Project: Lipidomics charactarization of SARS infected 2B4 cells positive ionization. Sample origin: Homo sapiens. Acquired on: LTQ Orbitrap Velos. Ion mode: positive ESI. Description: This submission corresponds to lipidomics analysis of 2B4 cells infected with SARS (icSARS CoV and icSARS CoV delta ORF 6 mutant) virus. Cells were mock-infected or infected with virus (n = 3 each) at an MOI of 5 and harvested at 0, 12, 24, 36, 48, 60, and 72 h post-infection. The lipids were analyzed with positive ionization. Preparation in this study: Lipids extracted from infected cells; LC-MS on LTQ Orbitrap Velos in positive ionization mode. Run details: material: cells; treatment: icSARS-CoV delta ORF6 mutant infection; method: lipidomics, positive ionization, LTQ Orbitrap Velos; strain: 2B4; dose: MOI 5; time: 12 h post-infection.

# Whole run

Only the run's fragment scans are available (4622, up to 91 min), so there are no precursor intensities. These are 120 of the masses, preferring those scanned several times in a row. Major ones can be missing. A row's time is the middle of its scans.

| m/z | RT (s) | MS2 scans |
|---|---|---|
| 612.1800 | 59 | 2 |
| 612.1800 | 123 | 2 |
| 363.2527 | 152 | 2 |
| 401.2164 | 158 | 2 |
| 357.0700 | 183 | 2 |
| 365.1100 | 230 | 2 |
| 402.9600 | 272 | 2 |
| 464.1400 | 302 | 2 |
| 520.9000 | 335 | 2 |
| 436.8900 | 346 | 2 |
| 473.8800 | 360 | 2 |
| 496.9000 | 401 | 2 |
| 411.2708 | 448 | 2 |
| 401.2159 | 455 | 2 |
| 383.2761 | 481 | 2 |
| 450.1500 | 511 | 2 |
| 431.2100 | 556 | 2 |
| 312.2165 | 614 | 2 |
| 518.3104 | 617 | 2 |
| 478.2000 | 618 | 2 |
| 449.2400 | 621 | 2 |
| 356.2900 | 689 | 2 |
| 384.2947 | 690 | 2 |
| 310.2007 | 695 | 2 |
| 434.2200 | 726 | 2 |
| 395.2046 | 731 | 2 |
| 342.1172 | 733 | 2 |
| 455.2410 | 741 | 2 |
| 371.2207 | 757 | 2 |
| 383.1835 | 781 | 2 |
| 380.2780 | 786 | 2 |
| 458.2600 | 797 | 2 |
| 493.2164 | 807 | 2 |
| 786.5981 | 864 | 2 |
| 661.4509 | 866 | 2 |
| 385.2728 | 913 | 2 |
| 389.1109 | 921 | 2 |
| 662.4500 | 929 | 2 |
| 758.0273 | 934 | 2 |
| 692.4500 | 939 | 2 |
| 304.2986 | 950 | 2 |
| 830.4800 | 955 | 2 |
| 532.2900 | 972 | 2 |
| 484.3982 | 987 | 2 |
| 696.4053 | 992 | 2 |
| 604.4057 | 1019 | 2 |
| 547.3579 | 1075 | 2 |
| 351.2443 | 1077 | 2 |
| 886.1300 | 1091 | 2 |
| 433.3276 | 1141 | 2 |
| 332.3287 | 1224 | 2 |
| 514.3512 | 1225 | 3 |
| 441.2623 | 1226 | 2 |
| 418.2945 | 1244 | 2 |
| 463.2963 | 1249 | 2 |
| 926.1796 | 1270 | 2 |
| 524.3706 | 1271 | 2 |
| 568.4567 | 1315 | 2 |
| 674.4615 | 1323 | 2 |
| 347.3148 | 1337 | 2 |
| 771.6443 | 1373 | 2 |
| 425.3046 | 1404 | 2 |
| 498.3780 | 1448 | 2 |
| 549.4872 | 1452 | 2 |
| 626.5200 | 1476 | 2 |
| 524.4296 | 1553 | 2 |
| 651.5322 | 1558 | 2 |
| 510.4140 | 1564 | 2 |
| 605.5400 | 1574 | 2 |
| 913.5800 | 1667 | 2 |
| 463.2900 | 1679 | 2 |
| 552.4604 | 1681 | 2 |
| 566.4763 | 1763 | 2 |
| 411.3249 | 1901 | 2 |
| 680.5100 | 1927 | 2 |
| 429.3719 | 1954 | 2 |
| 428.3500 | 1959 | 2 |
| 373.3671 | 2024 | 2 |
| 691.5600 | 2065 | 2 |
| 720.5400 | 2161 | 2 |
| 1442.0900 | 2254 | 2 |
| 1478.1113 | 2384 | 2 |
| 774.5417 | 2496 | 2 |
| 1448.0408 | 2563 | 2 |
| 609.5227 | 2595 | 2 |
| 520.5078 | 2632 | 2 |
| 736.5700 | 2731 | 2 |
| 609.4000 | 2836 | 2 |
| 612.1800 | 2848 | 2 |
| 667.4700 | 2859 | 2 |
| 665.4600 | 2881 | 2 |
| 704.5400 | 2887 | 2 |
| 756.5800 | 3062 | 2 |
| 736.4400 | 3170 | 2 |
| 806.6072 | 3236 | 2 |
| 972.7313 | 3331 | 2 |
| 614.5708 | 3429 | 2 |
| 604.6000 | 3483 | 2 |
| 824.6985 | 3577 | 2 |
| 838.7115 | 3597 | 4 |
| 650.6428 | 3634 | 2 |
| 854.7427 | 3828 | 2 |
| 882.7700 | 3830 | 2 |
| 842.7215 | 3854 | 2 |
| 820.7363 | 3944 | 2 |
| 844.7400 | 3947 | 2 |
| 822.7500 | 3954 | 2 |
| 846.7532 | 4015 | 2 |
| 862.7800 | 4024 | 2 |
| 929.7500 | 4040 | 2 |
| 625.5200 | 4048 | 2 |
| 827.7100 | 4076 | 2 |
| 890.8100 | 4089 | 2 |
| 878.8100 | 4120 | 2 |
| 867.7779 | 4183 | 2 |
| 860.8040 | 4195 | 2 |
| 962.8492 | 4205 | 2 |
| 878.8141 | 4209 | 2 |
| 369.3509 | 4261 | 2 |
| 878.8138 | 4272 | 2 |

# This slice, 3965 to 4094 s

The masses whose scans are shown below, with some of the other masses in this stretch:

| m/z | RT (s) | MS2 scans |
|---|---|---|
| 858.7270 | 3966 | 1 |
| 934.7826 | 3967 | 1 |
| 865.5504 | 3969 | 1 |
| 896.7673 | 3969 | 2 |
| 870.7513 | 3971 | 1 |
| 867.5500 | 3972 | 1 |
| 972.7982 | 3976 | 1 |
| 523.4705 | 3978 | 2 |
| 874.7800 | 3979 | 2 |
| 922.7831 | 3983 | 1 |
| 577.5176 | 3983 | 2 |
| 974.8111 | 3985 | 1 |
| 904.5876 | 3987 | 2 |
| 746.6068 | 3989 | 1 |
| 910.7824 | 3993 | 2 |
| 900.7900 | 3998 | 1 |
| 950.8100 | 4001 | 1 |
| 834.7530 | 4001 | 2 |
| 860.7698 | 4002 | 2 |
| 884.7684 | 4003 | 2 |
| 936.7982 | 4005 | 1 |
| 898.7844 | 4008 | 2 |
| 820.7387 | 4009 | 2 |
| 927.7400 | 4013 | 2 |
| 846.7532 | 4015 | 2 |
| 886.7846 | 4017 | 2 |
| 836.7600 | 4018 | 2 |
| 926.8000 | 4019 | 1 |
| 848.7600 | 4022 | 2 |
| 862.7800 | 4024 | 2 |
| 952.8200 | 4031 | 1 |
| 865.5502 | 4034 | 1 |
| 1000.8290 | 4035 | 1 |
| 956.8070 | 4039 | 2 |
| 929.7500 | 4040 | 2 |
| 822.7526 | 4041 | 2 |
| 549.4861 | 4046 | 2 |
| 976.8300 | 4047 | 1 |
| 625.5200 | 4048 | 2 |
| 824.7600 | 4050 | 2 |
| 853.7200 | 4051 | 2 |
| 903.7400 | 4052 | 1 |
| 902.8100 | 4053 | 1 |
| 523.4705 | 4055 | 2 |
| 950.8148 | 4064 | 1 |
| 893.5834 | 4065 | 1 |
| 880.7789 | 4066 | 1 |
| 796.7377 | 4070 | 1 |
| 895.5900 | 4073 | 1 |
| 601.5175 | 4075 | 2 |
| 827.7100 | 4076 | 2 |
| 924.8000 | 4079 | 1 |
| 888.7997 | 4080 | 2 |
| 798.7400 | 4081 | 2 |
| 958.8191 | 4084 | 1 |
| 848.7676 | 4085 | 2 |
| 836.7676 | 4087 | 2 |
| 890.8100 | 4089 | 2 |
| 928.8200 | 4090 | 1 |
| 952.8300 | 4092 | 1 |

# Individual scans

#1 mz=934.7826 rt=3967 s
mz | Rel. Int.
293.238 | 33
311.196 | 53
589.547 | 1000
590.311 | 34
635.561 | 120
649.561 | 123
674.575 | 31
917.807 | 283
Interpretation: Composition C60H104NO6+; not identified further. This scan alone may not settle the call.

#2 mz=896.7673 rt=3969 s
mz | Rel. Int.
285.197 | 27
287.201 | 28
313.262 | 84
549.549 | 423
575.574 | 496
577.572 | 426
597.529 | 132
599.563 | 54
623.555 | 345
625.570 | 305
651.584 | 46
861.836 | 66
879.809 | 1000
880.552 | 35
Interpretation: Ion formula probably C57H102NO6+.

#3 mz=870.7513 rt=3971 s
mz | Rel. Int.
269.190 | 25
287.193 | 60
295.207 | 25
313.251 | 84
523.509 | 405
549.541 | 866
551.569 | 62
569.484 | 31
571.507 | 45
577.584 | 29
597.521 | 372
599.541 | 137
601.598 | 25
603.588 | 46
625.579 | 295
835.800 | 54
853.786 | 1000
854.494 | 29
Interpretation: Ion formula probably C55H100NO6+. Confidence 0.86. Class: Glycerolipids.
Assigned peaks: 313.251: C22H33O+ | 523.509: C34H67O3+ | 549.541: C40H69+ | 571.507: C38H67O3+ | 597.521: C40H69O3+ | 599.541: C40H71O3+ | 603.588: C44H75+

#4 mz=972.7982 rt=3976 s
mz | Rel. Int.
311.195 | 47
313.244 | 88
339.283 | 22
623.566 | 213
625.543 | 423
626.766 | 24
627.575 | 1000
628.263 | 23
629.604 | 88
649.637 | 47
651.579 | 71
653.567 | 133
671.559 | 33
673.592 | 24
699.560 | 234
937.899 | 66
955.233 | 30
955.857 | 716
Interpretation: Ion formula probably C63H106NO6+. Confidence 0.79.
Assigned peaks: 625.543: C41H71NO3+• | 627.575: C45H73N+• | 629.604: C46H77+ | 653.567: C47H73O+ | 699.560: C47H73NO3+•

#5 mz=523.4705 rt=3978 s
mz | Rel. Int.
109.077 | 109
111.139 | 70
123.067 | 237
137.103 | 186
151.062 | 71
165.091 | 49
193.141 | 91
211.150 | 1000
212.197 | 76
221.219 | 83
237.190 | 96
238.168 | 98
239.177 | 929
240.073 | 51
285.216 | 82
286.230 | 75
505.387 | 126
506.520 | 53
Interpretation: Composition C33H63O4+; not identified further. This scan alone may not settle the call.

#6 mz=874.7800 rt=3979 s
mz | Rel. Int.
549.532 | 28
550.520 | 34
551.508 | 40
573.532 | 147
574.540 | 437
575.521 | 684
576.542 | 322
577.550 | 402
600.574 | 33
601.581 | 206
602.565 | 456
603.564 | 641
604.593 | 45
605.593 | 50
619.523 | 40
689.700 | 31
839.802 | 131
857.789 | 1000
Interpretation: Composition C55H104NO6+; not identified further. This scan alone may not settle the call.

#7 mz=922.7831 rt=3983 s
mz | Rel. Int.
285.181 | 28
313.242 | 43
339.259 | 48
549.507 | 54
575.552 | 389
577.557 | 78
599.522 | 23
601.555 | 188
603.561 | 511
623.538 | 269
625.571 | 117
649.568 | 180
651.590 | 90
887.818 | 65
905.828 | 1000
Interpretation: Ion formula probably C59H104NO6+.

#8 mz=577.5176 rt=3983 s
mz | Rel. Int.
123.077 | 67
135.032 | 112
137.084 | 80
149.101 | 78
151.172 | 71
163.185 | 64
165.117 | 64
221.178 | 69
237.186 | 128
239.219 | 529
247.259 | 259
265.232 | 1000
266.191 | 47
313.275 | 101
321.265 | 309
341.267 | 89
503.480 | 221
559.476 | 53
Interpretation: Composition C37H69O4+; not identified further. This scan alone may not settle the call. Some main peaks are unassigned, so the spectrum may be mixed.

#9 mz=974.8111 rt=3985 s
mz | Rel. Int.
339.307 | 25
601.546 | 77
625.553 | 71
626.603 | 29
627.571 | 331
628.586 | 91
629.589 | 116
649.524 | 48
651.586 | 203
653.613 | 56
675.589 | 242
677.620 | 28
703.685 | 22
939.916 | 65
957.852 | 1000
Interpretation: Ion formula probably C63H108NO6+. This scan alone may not settle the call. Some main peaks are unassigned, so the spectrum may be mixed.

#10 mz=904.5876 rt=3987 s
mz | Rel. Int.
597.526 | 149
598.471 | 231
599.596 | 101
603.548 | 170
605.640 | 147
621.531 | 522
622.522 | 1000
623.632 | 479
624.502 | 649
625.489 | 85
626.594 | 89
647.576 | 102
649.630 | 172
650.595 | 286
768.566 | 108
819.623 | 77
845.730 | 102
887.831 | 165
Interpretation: Ion formula probably C47H87NO13P+. This scan alone may not settle the call. Confidence 0.70.
Assigned peaks: 599.596: C38H79O4+ | 603.548: C36H76O4P+ | 622.522: C34H72NO8+ | 623.632: C41H83O3+ | 624.502: C33H70NO9+ | 625.489: C33H69O10+ | 649.630: C46H81O+ | 768.566: C44H81O8P+•

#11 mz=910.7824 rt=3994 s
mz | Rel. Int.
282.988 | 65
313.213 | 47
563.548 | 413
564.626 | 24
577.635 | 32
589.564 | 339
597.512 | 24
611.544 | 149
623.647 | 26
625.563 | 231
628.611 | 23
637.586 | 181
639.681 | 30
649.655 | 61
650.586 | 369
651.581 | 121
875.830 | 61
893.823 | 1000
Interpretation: Ion formula probably C58H104NO6+. This scan alone may not settle the call.

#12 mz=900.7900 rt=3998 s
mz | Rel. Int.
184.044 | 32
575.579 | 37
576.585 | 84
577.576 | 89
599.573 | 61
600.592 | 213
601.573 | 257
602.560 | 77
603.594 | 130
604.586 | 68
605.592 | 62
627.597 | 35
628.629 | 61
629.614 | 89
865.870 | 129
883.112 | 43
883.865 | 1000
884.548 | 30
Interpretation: Ion formula probably C57H104NO6+. What was isolated is the M+2 isotope of that ion.

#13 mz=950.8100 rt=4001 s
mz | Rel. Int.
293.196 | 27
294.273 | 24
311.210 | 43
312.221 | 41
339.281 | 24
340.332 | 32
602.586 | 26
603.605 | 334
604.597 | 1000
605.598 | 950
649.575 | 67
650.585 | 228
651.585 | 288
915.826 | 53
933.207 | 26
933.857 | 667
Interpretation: Ion formula probably C61H108NO6+. This scan alone may not settle the call.

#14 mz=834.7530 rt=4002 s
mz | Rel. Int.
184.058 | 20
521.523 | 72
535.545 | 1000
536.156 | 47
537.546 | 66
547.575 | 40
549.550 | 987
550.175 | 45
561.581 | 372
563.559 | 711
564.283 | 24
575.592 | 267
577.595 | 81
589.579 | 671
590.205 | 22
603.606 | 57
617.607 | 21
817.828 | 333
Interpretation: Composition C52H100NO6+; not identified further. This scan alone may not settle the call. Confidence 0.97.
Assigned peaks: 535.545: C36H71O2+ | 603.606: C41H79O2+

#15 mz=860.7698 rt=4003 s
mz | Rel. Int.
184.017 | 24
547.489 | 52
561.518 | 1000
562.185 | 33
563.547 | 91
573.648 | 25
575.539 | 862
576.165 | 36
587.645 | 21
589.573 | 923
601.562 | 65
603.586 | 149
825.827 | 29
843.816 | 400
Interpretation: Composition C54H102NO6+; not identified further. This scan alone may not settle the call.

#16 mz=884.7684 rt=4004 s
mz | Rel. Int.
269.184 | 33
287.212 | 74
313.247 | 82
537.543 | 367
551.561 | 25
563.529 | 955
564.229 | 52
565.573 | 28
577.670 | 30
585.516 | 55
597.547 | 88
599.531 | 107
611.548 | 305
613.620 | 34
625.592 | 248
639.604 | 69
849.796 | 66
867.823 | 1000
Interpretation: Ion formula probably C56H102NO6+. Confidence 0.84.
Assigned peaks: 625.592: C43H77O2+ | 639.604: C44H79O2+

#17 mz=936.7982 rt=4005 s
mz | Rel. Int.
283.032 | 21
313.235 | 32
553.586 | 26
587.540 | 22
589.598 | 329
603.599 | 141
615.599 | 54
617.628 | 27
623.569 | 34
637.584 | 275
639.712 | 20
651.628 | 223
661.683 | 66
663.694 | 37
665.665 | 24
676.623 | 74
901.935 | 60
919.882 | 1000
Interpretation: Ion formula probably C60H106NO6+. Some main peaks are unassigned, so the spectrum may be mixed.

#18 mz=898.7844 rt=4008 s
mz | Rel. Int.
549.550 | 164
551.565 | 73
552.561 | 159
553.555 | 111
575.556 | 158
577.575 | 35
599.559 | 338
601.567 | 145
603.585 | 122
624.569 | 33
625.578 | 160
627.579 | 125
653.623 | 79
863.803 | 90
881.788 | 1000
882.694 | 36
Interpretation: Ion formula probably C57H104NO6+. Confidence 0.85.
Assigned peaks: 552.561: C40H72+• | 553.555: C36H73O3+ | 575.556: C42H71+ | 599.559: C37H75O5+ | 603.585: C44H75+ | 625.578: C39H77O5+ | 653.623: C45H81O2+

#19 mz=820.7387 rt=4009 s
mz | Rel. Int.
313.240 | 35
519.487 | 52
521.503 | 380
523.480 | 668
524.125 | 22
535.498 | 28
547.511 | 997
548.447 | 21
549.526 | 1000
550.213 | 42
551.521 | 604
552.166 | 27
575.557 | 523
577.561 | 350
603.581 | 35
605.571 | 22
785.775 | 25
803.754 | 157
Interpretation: Ion formula probably C51H98NO6+.

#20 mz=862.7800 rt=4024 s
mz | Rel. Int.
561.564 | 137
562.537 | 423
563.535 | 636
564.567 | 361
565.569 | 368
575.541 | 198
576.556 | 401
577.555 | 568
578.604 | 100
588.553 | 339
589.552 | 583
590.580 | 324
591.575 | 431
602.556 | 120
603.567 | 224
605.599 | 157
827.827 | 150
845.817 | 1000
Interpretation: Ion formula probably C54H104NO6+. This scan alone may not settle the call.

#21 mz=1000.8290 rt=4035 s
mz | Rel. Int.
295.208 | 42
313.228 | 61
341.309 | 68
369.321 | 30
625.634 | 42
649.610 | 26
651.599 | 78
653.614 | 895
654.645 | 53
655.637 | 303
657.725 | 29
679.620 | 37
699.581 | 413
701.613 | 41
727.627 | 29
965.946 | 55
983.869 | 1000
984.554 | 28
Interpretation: Ion formula probably C65H110NO6+.

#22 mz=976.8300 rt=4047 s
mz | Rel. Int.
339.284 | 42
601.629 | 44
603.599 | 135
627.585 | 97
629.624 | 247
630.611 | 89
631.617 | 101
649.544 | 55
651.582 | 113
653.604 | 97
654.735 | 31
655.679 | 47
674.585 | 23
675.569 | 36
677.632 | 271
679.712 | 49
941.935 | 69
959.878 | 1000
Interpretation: Composition C63H110NO6+; not identified further. Some main peaks are unassigned, so the spectrum may be mixed.

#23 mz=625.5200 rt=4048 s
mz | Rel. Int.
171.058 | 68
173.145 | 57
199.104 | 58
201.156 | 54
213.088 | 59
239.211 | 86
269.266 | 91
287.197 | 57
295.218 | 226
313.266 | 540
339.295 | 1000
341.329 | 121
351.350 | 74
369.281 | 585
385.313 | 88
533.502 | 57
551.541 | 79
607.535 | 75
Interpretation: Composition C41H69O4+; not identified further. This scan alone may not settle the call. Some main peaks are unassigned, so the spectrum may be mixed.

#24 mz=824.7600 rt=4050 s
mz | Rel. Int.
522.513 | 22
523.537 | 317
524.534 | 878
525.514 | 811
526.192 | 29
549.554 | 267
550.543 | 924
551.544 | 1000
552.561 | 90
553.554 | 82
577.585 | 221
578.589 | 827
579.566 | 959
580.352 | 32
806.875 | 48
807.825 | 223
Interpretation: Ion formula probably C51H100NO6+. What was isolated is the M+2 isotope of that ion.

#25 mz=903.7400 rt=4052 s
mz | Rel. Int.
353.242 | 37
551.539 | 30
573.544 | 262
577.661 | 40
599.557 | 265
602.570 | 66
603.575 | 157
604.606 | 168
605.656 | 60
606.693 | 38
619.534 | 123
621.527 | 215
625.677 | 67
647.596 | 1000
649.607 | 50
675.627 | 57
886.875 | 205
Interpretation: Ion formula probably C57H100NaO6+.
Assigned peaks: 573.544: C35H73O5+ | 599.557: C44H71+ | 649.607: C40H82NaO4+

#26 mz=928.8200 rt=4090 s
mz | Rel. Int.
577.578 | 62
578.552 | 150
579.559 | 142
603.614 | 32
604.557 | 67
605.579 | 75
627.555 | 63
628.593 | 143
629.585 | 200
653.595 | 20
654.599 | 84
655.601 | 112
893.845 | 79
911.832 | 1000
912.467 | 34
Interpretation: Ion formula probably C59H108NO6+. What was isolated is the M+2 isotope of that ion.

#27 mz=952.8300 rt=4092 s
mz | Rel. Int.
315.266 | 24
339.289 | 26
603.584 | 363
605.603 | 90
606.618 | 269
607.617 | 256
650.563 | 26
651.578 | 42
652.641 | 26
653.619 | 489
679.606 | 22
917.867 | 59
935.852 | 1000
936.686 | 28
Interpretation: Ion formula probably C61H110NO6+. This scan alone may not settle the call.

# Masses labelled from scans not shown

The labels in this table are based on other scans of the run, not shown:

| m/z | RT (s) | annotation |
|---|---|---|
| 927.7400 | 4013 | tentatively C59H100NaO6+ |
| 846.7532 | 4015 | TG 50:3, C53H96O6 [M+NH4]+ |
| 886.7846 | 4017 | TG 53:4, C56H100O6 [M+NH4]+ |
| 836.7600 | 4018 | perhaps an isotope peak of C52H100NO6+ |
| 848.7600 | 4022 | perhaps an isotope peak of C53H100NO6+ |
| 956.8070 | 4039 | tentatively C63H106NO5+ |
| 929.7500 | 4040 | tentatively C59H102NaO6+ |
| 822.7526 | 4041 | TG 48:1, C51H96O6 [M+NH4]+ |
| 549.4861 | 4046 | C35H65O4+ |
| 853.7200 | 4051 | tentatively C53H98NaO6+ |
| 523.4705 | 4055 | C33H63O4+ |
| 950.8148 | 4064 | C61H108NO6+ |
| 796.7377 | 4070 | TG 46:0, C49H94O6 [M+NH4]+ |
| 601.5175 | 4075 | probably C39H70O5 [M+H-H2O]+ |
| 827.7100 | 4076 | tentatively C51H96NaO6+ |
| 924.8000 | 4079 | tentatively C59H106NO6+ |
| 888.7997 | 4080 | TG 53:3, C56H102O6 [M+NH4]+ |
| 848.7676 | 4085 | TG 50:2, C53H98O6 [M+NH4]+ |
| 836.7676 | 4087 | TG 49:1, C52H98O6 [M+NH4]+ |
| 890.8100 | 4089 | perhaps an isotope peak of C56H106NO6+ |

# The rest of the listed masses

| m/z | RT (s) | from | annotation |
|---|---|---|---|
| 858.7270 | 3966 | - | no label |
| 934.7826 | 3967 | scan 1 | probably C60H104NO6+ |
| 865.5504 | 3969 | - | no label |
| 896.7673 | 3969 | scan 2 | tentatively C57H102NO6+ |
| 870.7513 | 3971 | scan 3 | tentatively C55H100NO6+ |
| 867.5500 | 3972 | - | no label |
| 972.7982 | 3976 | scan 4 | tentatively C63H106NO6+ |
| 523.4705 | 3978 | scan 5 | probably C33H63O4+ |
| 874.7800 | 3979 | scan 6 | probably C55H104NO6+ |
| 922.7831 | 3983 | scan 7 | tentatively C59H104NO6+ |
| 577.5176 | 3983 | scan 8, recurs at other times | probably C37H69O4+ (the spectrum may be mixed) (perhaps background, or a peak's tail) |
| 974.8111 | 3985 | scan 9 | tentatively C63H108NO6+ (the spectrum may be mixed) |
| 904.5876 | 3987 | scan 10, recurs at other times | tentatively C47H87NO13P+ (perhaps background, or a peak's tail) |
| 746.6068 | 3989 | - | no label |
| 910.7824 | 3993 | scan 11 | tentatively C58H104NO6+ |
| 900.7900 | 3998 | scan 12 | perhaps an isotope peak of C57H104NO6+ |
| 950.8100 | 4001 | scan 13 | tentatively C61H108NO6+ |
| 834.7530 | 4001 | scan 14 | probably C52H100NO6+ |
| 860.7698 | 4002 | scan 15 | probably C54H102NO6+ |
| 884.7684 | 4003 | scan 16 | tentatively C56H102NO6+ |
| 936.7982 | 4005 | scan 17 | tentatively C60H106NO6+ (the spectrum may be mixed) |
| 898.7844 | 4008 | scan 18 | tentatively C57H104NO6+ |
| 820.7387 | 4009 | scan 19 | tentatively C51H98NO6+ |
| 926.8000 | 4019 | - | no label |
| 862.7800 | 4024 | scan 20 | tentatively C54H104NO6+ |
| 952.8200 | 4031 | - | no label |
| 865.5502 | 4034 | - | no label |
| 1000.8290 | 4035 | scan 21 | tentatively C65H110NO6+ |
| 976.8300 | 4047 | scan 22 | probably C63H110NO6+ (the spectrum may be mixed) |
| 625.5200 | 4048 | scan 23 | probably C41H69O4+ (the spectrum may be mixed) |
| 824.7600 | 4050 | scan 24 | perhaps an isotope peak of C51H100NO6+ |
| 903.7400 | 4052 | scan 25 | tentatively C57H100NaO6+ |
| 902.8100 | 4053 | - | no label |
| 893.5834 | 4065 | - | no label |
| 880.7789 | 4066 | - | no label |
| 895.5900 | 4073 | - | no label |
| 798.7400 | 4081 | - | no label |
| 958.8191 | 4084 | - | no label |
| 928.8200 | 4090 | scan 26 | perhaps an isotope peak of C59H108NO6+ |
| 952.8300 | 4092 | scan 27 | tentatively C61H110NO6+ |